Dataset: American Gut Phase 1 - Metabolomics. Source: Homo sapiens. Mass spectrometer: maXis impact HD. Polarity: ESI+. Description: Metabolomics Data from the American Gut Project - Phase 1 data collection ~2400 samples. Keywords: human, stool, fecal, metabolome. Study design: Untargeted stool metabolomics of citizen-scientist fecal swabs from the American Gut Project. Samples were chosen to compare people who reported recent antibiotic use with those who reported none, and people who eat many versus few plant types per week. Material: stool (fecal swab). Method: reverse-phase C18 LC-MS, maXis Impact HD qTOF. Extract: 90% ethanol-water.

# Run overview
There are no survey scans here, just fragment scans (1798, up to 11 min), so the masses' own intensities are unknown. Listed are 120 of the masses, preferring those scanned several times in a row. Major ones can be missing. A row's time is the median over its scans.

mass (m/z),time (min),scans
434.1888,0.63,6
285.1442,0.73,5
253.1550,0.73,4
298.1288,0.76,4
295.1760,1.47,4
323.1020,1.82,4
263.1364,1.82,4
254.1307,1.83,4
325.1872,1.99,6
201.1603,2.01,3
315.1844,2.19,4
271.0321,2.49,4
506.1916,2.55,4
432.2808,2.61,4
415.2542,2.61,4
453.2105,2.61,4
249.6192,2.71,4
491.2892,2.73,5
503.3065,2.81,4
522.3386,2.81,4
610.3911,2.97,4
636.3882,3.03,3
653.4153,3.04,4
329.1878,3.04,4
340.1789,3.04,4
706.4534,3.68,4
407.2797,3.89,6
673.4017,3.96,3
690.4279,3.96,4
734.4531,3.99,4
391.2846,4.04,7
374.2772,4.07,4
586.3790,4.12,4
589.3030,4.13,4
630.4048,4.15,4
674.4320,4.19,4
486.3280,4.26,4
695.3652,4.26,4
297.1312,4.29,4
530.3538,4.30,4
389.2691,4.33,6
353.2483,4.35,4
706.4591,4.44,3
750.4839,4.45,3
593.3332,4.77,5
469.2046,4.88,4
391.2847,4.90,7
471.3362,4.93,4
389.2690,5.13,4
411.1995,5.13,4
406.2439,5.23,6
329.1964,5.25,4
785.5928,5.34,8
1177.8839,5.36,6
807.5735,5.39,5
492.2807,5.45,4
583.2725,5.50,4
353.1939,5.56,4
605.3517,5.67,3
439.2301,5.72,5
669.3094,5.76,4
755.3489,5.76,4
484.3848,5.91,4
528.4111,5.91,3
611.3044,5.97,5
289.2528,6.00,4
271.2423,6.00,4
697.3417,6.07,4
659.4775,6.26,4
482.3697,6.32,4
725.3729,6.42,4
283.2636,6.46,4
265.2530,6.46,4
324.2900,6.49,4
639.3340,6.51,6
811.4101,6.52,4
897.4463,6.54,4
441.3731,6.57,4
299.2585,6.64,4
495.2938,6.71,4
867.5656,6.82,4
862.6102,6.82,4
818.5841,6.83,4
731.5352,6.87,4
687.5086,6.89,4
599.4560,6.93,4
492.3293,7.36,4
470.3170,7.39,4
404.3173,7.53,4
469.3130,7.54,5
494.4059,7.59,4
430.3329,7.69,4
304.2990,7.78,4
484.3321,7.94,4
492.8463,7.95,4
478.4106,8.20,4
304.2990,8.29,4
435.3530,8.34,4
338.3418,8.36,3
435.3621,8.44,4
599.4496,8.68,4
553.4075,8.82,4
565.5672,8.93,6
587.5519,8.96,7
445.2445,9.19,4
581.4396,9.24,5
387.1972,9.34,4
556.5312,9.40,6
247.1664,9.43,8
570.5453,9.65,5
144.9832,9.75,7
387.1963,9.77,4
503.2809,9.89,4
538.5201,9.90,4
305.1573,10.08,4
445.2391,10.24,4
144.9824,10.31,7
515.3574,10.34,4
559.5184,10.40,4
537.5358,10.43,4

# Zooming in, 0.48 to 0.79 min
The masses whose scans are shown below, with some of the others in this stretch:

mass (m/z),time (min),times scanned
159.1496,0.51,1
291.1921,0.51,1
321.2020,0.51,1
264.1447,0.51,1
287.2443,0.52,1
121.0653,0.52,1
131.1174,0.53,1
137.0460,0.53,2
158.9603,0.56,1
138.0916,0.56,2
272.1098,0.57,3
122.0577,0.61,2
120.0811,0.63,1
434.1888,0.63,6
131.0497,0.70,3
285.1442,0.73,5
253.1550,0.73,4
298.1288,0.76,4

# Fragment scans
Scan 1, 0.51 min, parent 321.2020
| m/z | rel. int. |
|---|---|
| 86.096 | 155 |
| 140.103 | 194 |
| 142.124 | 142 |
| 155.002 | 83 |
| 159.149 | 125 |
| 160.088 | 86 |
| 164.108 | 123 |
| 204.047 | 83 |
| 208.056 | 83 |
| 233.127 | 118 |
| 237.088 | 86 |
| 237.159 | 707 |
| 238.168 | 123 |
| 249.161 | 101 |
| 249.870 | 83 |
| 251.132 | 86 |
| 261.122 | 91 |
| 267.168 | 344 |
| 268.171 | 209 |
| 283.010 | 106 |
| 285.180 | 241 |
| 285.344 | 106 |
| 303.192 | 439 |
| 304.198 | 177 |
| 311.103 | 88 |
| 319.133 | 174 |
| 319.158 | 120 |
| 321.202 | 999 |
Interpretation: Precursor loses H2O to 303.192, 2 H2O to 285.180, C6H10O5 to 159.149. Ranked ion formulas (unconfirmed): C14H29N2O6+, score 0.75. Top candidate: [M+H]+ of C14H28N2O6. Under C14H29N2O6+: fragments: 303.192 C14H27N2O5+, 285.180 C14H25N2O4+, 237.159 C13H21N2O2+, 159.149 C8H19N2O+, 86.096 C5H12N+.

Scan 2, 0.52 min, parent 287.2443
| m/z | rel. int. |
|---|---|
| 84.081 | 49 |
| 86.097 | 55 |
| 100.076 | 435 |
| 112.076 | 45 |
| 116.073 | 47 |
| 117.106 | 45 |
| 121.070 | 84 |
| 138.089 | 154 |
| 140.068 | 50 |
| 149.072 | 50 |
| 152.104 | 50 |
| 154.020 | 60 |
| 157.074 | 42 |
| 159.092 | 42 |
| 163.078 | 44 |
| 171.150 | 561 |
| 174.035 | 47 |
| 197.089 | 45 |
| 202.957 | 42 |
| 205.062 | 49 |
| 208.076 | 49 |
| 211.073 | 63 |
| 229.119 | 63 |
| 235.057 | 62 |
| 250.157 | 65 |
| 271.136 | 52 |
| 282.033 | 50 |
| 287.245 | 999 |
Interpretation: Best ion formula, uncertain: C14H31N4O2+. This scan alone may not settle the call.

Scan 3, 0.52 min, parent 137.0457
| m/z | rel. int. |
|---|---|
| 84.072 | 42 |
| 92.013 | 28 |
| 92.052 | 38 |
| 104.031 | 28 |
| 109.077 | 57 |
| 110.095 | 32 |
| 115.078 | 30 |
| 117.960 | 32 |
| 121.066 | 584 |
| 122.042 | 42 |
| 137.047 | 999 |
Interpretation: Best ion formula, uncertain: C5H5N4O+. This scan alone may not settle the call.

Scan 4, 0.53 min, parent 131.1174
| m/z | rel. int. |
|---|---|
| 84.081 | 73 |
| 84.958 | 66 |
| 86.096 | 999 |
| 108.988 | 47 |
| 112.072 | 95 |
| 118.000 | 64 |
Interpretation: Ion C6H15N2O+, likely [M+H]+ of C6H14N2O; structure open. Estimated probability 0.91.
Possible structures for C6H14N2O [M+H]+ (probability): isoleucinamide, CCC(C)C(N)C(N)=O 0.10 | CC(C)CC(N)C(N)=O 0.06 | none of these 0.84
Annotated peaks: m/z 84.081 C5H10N+ loss of CH5NO | m/z 86.096 C5H12N+ loss of CH3NO

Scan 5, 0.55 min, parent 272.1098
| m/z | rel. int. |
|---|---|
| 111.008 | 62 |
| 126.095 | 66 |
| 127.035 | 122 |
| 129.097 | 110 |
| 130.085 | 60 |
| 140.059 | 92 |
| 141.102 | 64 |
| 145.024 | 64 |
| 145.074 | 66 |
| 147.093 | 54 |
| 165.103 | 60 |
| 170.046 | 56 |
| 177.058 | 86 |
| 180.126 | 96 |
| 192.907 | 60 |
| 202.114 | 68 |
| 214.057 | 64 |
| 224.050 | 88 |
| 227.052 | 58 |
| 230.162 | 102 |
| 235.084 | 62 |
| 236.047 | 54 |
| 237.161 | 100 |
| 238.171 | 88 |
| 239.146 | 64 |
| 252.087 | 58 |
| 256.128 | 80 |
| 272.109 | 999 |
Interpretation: Best ion formula, uncertain: C10H19NNaO6+. This ion alone may not settle the call.

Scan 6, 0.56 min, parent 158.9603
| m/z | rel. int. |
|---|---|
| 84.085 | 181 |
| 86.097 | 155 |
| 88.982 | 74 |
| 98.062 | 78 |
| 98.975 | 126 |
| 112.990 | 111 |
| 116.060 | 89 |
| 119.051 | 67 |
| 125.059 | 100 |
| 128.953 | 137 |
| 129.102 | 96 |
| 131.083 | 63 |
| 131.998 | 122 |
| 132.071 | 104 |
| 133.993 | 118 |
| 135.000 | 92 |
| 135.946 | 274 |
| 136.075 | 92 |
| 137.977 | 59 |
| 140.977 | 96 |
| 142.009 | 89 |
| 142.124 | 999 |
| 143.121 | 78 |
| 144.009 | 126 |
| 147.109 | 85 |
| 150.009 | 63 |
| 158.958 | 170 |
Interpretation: No confident match or formula.

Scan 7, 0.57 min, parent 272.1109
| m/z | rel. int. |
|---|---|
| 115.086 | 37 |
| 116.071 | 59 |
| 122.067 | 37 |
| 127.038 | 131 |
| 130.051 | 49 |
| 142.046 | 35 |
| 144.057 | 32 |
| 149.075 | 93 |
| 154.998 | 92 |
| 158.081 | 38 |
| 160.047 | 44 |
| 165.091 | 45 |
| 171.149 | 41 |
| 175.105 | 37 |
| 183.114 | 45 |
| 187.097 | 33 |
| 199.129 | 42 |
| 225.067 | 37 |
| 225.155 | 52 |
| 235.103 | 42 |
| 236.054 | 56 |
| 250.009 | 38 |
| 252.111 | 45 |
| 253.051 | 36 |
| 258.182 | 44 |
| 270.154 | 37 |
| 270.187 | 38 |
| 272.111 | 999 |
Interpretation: By mass alone: 158.081 C7H12NO3+, 116.071 C5H10NO2+, 115.086 C5H11N2O+.

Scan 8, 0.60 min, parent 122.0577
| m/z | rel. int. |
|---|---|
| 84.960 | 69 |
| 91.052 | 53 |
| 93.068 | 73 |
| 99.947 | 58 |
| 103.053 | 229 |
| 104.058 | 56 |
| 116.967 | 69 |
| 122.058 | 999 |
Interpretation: Best ion formula, uncertain: C5H9NNaO+. This ion alone may not settle the call.

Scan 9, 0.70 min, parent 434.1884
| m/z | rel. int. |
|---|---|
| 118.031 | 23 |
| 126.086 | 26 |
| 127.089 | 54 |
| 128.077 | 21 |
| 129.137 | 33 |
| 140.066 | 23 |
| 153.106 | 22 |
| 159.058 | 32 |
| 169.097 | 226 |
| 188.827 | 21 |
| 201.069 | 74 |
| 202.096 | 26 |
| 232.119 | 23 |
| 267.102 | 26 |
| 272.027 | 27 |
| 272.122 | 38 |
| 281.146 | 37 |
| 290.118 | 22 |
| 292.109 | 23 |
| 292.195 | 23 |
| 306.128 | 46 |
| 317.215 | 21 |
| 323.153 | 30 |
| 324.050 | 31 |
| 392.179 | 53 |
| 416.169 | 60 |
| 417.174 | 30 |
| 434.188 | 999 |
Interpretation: Precursor loses C2H2O to 392.179. By mass alone: 169.097 C8H13N2O2+.

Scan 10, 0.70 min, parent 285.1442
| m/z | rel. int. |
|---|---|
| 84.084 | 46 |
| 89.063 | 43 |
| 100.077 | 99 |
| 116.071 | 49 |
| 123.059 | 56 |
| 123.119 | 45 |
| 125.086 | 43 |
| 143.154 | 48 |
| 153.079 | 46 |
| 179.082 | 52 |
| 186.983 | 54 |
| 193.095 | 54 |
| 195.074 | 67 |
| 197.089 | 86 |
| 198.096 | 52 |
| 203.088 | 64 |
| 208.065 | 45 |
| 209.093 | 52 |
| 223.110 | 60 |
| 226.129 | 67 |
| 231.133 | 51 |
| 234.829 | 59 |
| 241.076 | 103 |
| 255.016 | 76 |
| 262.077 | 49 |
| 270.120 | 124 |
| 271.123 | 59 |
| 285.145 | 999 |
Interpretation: Best ion formula, uncertain: C13H21N2O5+. This scan alone may not settle the call.

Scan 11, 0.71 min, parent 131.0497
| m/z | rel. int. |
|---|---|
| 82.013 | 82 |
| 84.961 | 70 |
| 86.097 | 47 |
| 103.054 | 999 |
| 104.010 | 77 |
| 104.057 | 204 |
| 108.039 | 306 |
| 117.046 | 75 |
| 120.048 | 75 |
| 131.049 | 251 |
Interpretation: Composition C9H7O+; not identified further. This scan alone may not settle the call. Estimated probability 0.96.
Annotated peaks: m/z 103.054 C8H7+ loss of CO | m/z 131.049 precursor

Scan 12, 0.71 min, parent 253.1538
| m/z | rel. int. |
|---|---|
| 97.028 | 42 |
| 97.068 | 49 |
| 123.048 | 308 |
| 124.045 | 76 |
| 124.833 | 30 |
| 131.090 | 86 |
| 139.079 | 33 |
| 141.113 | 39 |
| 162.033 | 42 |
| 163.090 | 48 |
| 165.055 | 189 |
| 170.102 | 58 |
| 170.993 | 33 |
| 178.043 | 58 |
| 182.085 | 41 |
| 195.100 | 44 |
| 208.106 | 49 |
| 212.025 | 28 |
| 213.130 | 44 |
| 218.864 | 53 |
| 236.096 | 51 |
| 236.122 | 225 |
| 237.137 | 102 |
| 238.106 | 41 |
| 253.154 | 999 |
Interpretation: By mass alone: 97.028 C5H5O2+.

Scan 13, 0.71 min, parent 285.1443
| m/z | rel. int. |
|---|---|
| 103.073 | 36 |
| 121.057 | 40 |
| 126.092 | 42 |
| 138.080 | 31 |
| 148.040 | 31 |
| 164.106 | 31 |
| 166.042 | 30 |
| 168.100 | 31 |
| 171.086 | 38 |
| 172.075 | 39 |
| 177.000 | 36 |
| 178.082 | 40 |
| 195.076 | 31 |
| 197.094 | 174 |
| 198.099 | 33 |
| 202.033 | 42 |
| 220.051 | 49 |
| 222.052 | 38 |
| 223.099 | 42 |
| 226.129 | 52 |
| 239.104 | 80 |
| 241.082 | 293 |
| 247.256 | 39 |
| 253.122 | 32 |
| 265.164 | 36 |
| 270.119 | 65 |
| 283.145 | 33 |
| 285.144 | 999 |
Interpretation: Ion C13H21N2O5+, likely [M+H]+ of C13H20N2O5; structure open.

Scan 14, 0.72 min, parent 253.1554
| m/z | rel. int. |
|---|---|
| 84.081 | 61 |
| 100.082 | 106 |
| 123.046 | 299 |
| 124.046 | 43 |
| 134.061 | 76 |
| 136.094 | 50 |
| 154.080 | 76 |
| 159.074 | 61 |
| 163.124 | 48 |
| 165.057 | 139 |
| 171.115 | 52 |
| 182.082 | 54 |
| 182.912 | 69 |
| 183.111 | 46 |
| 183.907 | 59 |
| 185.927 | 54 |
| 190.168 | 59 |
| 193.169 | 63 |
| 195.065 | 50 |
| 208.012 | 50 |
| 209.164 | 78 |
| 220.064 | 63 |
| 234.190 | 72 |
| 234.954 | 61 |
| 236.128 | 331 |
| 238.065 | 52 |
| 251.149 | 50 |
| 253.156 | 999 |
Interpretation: Precursor loses NH3 to 236.128. By mass alone: 84.081 C5H10N+. Possible markers: 84.081 (lysine or pipecolate immonium).

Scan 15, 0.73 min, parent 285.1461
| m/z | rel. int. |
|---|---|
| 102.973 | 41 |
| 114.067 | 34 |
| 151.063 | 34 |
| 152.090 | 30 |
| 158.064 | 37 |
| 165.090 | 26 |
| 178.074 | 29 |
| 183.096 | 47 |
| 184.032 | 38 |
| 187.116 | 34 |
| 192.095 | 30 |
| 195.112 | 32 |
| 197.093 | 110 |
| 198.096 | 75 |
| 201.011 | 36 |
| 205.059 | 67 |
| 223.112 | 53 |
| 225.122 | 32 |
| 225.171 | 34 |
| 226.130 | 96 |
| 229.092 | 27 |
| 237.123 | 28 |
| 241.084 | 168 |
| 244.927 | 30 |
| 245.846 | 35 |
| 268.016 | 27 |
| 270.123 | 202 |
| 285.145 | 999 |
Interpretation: Best ion formula, uncertain: C16H22NaO3+.

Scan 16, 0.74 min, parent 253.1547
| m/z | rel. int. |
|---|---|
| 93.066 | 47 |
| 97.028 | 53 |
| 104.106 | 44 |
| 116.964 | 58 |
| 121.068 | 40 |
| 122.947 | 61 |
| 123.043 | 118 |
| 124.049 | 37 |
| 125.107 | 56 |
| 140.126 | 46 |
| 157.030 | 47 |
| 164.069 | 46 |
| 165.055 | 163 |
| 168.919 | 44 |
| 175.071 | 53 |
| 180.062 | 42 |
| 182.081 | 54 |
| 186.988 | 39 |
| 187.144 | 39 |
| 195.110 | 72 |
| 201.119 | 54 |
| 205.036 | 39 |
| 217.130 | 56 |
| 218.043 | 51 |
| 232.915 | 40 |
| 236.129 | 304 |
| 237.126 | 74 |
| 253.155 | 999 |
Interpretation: Best ion formula, uncertain: C13H21N2O3+.

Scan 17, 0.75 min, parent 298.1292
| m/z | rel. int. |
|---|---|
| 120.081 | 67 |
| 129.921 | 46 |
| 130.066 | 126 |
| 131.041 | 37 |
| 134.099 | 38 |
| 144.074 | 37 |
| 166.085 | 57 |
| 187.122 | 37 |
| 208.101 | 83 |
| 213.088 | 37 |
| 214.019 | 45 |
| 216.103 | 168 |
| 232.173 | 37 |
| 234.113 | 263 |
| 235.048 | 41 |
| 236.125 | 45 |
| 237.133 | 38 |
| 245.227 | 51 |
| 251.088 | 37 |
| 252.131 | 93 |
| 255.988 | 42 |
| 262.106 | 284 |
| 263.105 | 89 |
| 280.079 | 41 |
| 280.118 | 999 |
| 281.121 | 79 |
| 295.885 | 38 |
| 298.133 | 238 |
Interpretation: Ion C14H20NO6+, likely [M+H]+ of C14H19NO6; structure open. Estimated probability 0.92. Class: Carboxylic acids and derivatives. This scan alone may not settle the call.
Possible structures for C14H19NO6 [M+H]+ (probability): O=C(O)C(Cc1ccccc1)NCC1(O)OCC(O)C1O 0.20 | O=C(O)C(Cc1ccccc1)NCC(=O)C(O)C(O)CO 0.09 | none of these 0.71
Annotated peaks: m/z 120.081 C8H10N+ loss of C6H10O6 | m/z 166.085 C9H12NO2+ loss of C5H8O4 | m/z 262.106 C14H16NO4+ loss of 2 H2O | m/z 280.118 C14H18NO5+ loss of H2O

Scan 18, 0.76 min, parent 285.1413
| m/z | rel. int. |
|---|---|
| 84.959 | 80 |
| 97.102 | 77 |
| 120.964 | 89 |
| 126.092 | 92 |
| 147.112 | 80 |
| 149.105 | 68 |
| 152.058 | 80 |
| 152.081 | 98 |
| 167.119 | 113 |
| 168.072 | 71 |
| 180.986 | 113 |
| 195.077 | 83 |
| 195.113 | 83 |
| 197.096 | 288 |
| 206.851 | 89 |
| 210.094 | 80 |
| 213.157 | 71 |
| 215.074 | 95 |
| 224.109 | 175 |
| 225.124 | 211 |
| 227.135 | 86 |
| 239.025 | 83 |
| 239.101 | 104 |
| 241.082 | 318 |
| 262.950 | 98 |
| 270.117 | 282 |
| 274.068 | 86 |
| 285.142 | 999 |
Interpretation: By mass alone: 152.081 C7H10N3O+, 147.112 C6H15N2O2+, 97.102 C7H13+.

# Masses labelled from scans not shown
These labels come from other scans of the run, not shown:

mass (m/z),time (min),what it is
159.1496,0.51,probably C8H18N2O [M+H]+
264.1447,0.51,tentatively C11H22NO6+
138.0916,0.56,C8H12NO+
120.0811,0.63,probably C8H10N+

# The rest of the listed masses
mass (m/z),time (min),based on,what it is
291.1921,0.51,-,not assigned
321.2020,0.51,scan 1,not assigned
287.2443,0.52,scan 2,tentatively C14H31N4O2+
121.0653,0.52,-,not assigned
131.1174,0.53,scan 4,probably C6H14N2O [M+H]+
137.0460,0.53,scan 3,tentatively C5H5N4O+
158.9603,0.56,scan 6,not assigned
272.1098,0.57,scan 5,tentatively C10H19NNaO6+
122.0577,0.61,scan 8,tentatively C5H9NNaO+
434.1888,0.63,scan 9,not assigned
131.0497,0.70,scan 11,probably C9H7O+
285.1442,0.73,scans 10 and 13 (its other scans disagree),probably C13H20N2O5 [M+H]+
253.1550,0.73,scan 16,tentatively C13H21N2O3+
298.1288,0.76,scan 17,probably C14H19NO6 [M+H]+